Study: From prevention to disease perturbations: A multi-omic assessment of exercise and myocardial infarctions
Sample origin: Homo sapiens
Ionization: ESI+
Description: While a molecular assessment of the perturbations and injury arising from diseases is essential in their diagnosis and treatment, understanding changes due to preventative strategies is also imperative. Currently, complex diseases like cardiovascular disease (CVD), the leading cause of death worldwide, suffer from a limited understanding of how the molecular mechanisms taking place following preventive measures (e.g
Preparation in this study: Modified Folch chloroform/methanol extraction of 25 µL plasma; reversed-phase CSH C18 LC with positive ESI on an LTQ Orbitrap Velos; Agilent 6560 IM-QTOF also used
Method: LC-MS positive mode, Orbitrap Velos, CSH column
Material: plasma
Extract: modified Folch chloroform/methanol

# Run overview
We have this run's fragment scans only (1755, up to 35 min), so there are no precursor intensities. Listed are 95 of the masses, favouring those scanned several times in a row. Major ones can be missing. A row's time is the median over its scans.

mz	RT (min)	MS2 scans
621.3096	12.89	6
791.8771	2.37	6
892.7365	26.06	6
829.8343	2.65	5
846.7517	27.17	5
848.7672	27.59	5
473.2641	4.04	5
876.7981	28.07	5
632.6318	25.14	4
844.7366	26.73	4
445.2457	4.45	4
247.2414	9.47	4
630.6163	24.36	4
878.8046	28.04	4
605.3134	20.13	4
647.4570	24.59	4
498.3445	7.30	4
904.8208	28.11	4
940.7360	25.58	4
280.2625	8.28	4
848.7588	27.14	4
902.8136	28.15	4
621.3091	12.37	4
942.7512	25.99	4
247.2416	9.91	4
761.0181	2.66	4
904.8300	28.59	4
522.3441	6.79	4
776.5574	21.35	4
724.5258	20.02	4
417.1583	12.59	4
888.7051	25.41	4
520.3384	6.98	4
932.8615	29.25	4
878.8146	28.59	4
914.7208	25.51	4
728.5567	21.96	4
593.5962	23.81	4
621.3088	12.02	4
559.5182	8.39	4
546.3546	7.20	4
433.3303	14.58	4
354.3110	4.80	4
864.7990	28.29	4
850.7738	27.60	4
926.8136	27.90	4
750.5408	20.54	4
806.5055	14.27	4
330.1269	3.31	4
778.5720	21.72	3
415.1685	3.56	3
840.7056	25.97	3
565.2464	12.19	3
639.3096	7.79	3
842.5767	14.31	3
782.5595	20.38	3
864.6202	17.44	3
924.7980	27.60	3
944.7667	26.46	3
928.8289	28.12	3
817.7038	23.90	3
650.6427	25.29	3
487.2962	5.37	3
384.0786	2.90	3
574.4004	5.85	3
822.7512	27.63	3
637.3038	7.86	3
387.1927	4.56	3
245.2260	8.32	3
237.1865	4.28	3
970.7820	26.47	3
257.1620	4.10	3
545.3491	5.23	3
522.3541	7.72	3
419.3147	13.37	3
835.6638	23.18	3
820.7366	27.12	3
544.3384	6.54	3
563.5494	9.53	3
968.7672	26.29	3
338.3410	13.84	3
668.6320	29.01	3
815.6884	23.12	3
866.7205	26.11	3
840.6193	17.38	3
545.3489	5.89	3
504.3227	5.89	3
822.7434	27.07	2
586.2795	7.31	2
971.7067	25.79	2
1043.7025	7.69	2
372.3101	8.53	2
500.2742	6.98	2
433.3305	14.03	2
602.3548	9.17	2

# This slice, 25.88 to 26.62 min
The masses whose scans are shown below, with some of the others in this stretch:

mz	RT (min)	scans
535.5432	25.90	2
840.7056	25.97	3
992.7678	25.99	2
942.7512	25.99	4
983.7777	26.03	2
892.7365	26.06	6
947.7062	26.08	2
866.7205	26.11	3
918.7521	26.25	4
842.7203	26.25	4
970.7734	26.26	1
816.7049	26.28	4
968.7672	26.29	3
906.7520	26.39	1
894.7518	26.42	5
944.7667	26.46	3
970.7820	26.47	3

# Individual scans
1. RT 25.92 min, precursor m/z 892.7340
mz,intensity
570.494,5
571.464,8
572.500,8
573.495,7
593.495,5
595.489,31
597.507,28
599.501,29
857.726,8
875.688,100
Best ion formula, uncertain: C57H98NO6+. A better scan would help confirm this. Much of the strong signal is not assigned to this ion.

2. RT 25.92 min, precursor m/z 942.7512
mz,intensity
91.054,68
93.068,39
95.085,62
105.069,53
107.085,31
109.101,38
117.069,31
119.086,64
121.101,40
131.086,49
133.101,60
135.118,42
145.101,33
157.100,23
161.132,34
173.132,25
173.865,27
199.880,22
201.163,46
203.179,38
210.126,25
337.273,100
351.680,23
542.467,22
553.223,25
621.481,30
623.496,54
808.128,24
Likely formula C61H96O6 ([M+NH4]+, ion C61H100NO6+). Confidence 0.99. Likely class: Glycerolipids.
Peaks: 91.054: C7H7+; 95.085: C7H11+; 105.069: C8H9+; 107.085: C8H11+; 109.101: C8H13+; 117.069: C9H9+; 119.086: C9H11+; 121.101: C9H13+; 131.086: C10H11+; 133.101: C10H13+; 135.118: C10H15+; 145.101: C11H13+; 157.100: C12H13+; 161.132: C12H17+; 173.132: C13H17+; 201.163: C15H21+; 203.179: C15H23+; 337.273: C21H37O3+

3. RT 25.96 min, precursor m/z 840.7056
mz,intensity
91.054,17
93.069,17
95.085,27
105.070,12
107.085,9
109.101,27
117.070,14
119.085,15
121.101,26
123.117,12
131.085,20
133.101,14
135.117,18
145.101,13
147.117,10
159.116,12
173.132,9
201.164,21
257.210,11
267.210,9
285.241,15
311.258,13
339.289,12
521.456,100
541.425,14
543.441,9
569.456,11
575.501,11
Likely formula C53H90O6 ([M+NH4]+, ion C53H94NO6+). Confidence 0.98. Likely class: Glycerolipids.
Peaks: 91.054: C7H7+; 93.069: C7H9+; 95.085: C7H11+; 105.070: C8H9+; 107.085: C8H11+; 109.101: C8H13+; 117.070: C9H9+; 119.085: C9H11+; 121.101: C9H13+; 123.117: C9H15+; 131.085: C10H11+; 133.101: C10H13+; 135.117: C10H15+; 145.101: C11H13+; 147.117: C11H15+; 159.116: C12H15+; 173.132: C13H17+; 201.164: C15H21+; 257.210: C15H29O3+; 267.210: C20H27+; 311.258: C19H35O3+; 339.289: C21H39O3+; 521.456: C33H61O4+; 541.425: C35H57O4+; 543.441: C35H59O4+; 569.456: C37H61O4+; 575.501: C37H67O4+

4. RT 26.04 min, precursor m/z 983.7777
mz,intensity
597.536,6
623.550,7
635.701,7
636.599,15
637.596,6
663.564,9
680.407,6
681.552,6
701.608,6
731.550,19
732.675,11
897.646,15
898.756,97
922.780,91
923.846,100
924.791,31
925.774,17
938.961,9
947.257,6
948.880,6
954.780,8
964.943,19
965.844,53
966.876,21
Best ion formula, uncertain: C63H103N2O6+. Another ion of the same compound would help confirm this.

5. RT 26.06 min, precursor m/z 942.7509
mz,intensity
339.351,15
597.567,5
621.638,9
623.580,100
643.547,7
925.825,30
Best ion formula, uncertain: C61H100NO6+. A better scan would help confirm this.

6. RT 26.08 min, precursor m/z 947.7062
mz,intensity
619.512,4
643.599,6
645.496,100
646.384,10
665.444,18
Appears at about the same time as scan 2, and the two masses fit one molecule, C61H96O6, as [M+NH4]+ there and [M+Na]+ here. So this ion is probably C61H96NaO6+.

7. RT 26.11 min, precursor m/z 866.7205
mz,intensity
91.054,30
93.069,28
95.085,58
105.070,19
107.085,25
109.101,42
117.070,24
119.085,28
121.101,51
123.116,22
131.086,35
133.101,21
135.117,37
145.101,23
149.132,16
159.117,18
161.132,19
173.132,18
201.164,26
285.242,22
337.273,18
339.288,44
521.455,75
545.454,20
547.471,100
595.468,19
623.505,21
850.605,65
Best ion formula, uncertain: C55H96NO6+.
Peaks: 91.054: C7H7+; 93.069: C7H9+; 95.085: C7H11+; 105.070: C8H9+; 107.085: C8H11+; 109.101: C8H13+; 117.070: C9H9+; 119.085: C9H11+; 121.101: C9H13+; 123.116: C9H15+; 131.086: C10H11+; 133.101: C10H13+; 135.117: C10H15+; 145.101: C11H13+; 149.132: C11H17+; 159.117: C12H15+; 161.132: C12H17+; 173.132: C13H17+; 201.164: C15H21+; 285.242: C17H33O3+; 337.273: C21H37O3+; 339.288: C21H39O3+; 521.455: C33H61O4+; 545.454: C35H61O4+; 547.471: C35H63O4+; 623.505: C41H67O4+

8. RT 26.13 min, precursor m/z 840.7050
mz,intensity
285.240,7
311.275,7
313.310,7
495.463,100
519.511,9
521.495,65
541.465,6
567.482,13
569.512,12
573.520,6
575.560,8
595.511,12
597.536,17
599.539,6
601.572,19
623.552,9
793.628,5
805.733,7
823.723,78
Best ion formula, uncertain: C53H94NO6+. Confidence 0.80. Likely class: Glycerolipids.
Peaks: 313.310: C20H41O2+; 521.495: C37H63N+•; 569.512: C35H69O5+; 599.539: C40H71O3+; 601.572: C44H73+

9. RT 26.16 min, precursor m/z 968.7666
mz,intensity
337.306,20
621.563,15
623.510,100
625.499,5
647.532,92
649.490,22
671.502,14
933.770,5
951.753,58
Composition C63H102NO6+; not identified further.

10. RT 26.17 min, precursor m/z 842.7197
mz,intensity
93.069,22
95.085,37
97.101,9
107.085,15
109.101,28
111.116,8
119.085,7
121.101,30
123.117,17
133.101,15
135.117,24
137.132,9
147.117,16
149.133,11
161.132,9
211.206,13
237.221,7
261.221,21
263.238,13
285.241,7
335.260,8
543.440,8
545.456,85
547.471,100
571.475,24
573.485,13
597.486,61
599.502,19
Level 3: TG 50:5 | C53H92O6 | [M+NH4]+.
Peaks: 93.069: C7H9+; 95.085: C7H11+; 97.101: C7H13+; 107.085: C8H11+; 109.101: C8H13+; 111.116: C8H15+; 119.085: C9H11+; 121.101: C9H13+; 123.117: C9H15+; 133.101: C10H13+; 135.117: C10H15+; 137.132: C10H17+; 147.117: C11H15+; 149.133: C11H17+; 161.132: C12H17+; 211.206: C14H27O+; 237.221: C16H29O+; 261.221: C18H29O+; 263.238: C18H31O+; 543.440: C35H59O4+; 545.456: C35H61O4+; 547.471: C35H63O4+; 597.486: C39H65O4+; 599.502: C39H67O4+

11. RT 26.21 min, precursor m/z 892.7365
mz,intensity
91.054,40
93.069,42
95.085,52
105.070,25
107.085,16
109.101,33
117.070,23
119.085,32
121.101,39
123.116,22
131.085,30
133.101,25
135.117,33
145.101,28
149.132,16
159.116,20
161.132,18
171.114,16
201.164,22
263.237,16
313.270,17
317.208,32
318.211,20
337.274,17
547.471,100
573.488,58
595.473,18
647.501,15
[M+NH4]+ of TG 54:8, C57H94O6 (rule-based lipid annotation).
Peaks: 91.054: C7H7+; 93.069: C7H9+; 95.085: C7H11+; 105.070: C8H9+; 107.085: C8H11+; 109.101: C8H13+; 117.070: C9H9+; 119.085: C9H11+; 121.101: C9H13+; 123.116: C9H15+; 131.085: C10H11+; 133.101: C10H13+; 135.117: C10H15+; 145.101: C11H13+; 149.132: C11H17+; 159.116: C12H15+; 161.132: C12H17+; 201.164: C15H21+; 263.237: C18H31O+; 337.274: C21H37O3+; 547.471: C35H63O4+; 573.488: C37H65O4+; 595.473: C39H63O4+; 647.501: C43H67O4+

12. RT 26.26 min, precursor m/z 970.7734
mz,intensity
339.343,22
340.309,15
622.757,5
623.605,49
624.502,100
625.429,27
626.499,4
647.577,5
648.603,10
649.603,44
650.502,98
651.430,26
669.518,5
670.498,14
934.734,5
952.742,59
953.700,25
Best ion formula, uncertain: C63H102NO6+. The selected precursor is its M+2 isotope peak.

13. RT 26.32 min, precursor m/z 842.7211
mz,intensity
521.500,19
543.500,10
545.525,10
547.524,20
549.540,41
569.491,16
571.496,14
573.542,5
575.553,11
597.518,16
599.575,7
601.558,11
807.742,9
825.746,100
Best ion formula, uncertain: C53H96NO6+.

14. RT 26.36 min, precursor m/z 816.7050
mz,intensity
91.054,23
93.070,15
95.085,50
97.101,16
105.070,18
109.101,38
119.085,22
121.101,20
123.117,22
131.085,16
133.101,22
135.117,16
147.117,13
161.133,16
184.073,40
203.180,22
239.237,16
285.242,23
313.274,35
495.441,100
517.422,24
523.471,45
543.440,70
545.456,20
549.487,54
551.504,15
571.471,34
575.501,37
Lipid: TG 48:4 (C51H90O6, [M+NH4]+).
Peaks: 91.054: C7H7+; 93.070: C7H9+; 95.085: C7H11+; 97.101: C7H13+; 105.070: C8H9+; 109.101: C8H13+; 119.085: C9H11+; 121.101: C9H13+; 123.117: C9H15+; 131.085: C10H11+; 133.101: C10H13+; 135.117: C10H15+; 147.117: C11H15+; 161.133: C12H17+; 203.180: C15H23+; 239.237: C16H31O+; 285.242: C17H33O3+; 313.274: C19H37O3+; 495.441: C31H59O4+; 523.471: C33H63O4+; 543.440: C35H59O4+; 545.456: C35H61O4+; 549.487: C35H65O4+; 551.504: C35H67O4+; 571.471: C37H63O4+; 575.501: C37H67O4+

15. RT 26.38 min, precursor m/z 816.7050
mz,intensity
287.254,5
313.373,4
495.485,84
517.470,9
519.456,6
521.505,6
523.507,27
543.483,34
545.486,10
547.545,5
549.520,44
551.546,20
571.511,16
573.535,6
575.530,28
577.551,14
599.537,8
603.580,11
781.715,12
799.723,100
Best ion formula, uncertain: C51H94NO6+. A better scan would help confirm this.

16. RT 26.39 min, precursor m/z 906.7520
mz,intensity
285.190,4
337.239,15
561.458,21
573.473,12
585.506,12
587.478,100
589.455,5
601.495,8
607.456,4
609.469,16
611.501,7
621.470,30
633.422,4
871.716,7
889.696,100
Best ion formula, uncertain: C58H100NO6+.

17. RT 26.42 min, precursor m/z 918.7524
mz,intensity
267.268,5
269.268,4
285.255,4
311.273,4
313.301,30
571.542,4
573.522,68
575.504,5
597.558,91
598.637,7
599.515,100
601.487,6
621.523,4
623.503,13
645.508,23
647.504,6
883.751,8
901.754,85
Best ion formula, uncertain: C59H100NO6+.

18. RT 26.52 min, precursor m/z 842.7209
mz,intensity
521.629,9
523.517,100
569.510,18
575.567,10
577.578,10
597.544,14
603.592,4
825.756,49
Best ion formula, uncertain: C53H96NO6+.

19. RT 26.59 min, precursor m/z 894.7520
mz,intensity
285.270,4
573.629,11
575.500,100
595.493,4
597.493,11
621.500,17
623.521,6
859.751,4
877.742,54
Best ion formula, uncertain: C57H100NO6+.

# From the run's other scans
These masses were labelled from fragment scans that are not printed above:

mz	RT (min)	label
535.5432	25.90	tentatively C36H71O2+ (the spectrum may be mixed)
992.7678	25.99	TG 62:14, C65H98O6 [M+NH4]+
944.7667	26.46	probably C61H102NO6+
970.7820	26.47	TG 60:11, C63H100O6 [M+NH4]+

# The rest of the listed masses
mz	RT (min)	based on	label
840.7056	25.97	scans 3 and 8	probably C53H90O6 [M+NH4]+
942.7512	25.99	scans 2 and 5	probably C61H96O6 [M+NH4]+
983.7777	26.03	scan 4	tentatively C63H103N2O6+
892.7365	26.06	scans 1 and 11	TG 54:8, C57H94O6 [M+NH4]+
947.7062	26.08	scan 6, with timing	probably [M+Na]+ of the molecule that gives 942.7512 (C61H96O6)
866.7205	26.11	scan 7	tentatively C55H96NO6+
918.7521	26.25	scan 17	tentatively C59H100NO6+
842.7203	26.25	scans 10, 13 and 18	TG 50:5, C53H92O6 [M+NH4]+
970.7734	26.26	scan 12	perhaps an isotope peak of C63H102NO6+
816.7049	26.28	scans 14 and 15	TG 48:4, C51H90O6 [M+NH4]+
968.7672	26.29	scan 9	probably C63H102NO6+
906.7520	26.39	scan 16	tentatively C58H100NO6+
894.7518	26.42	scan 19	tentatively C57H100NO6+

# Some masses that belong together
- At 25.99 min, 2 masses probably come from one molecule, C61H96O6: 942.7512 [M+NH4]+ and 947.7062 [M+Na]+.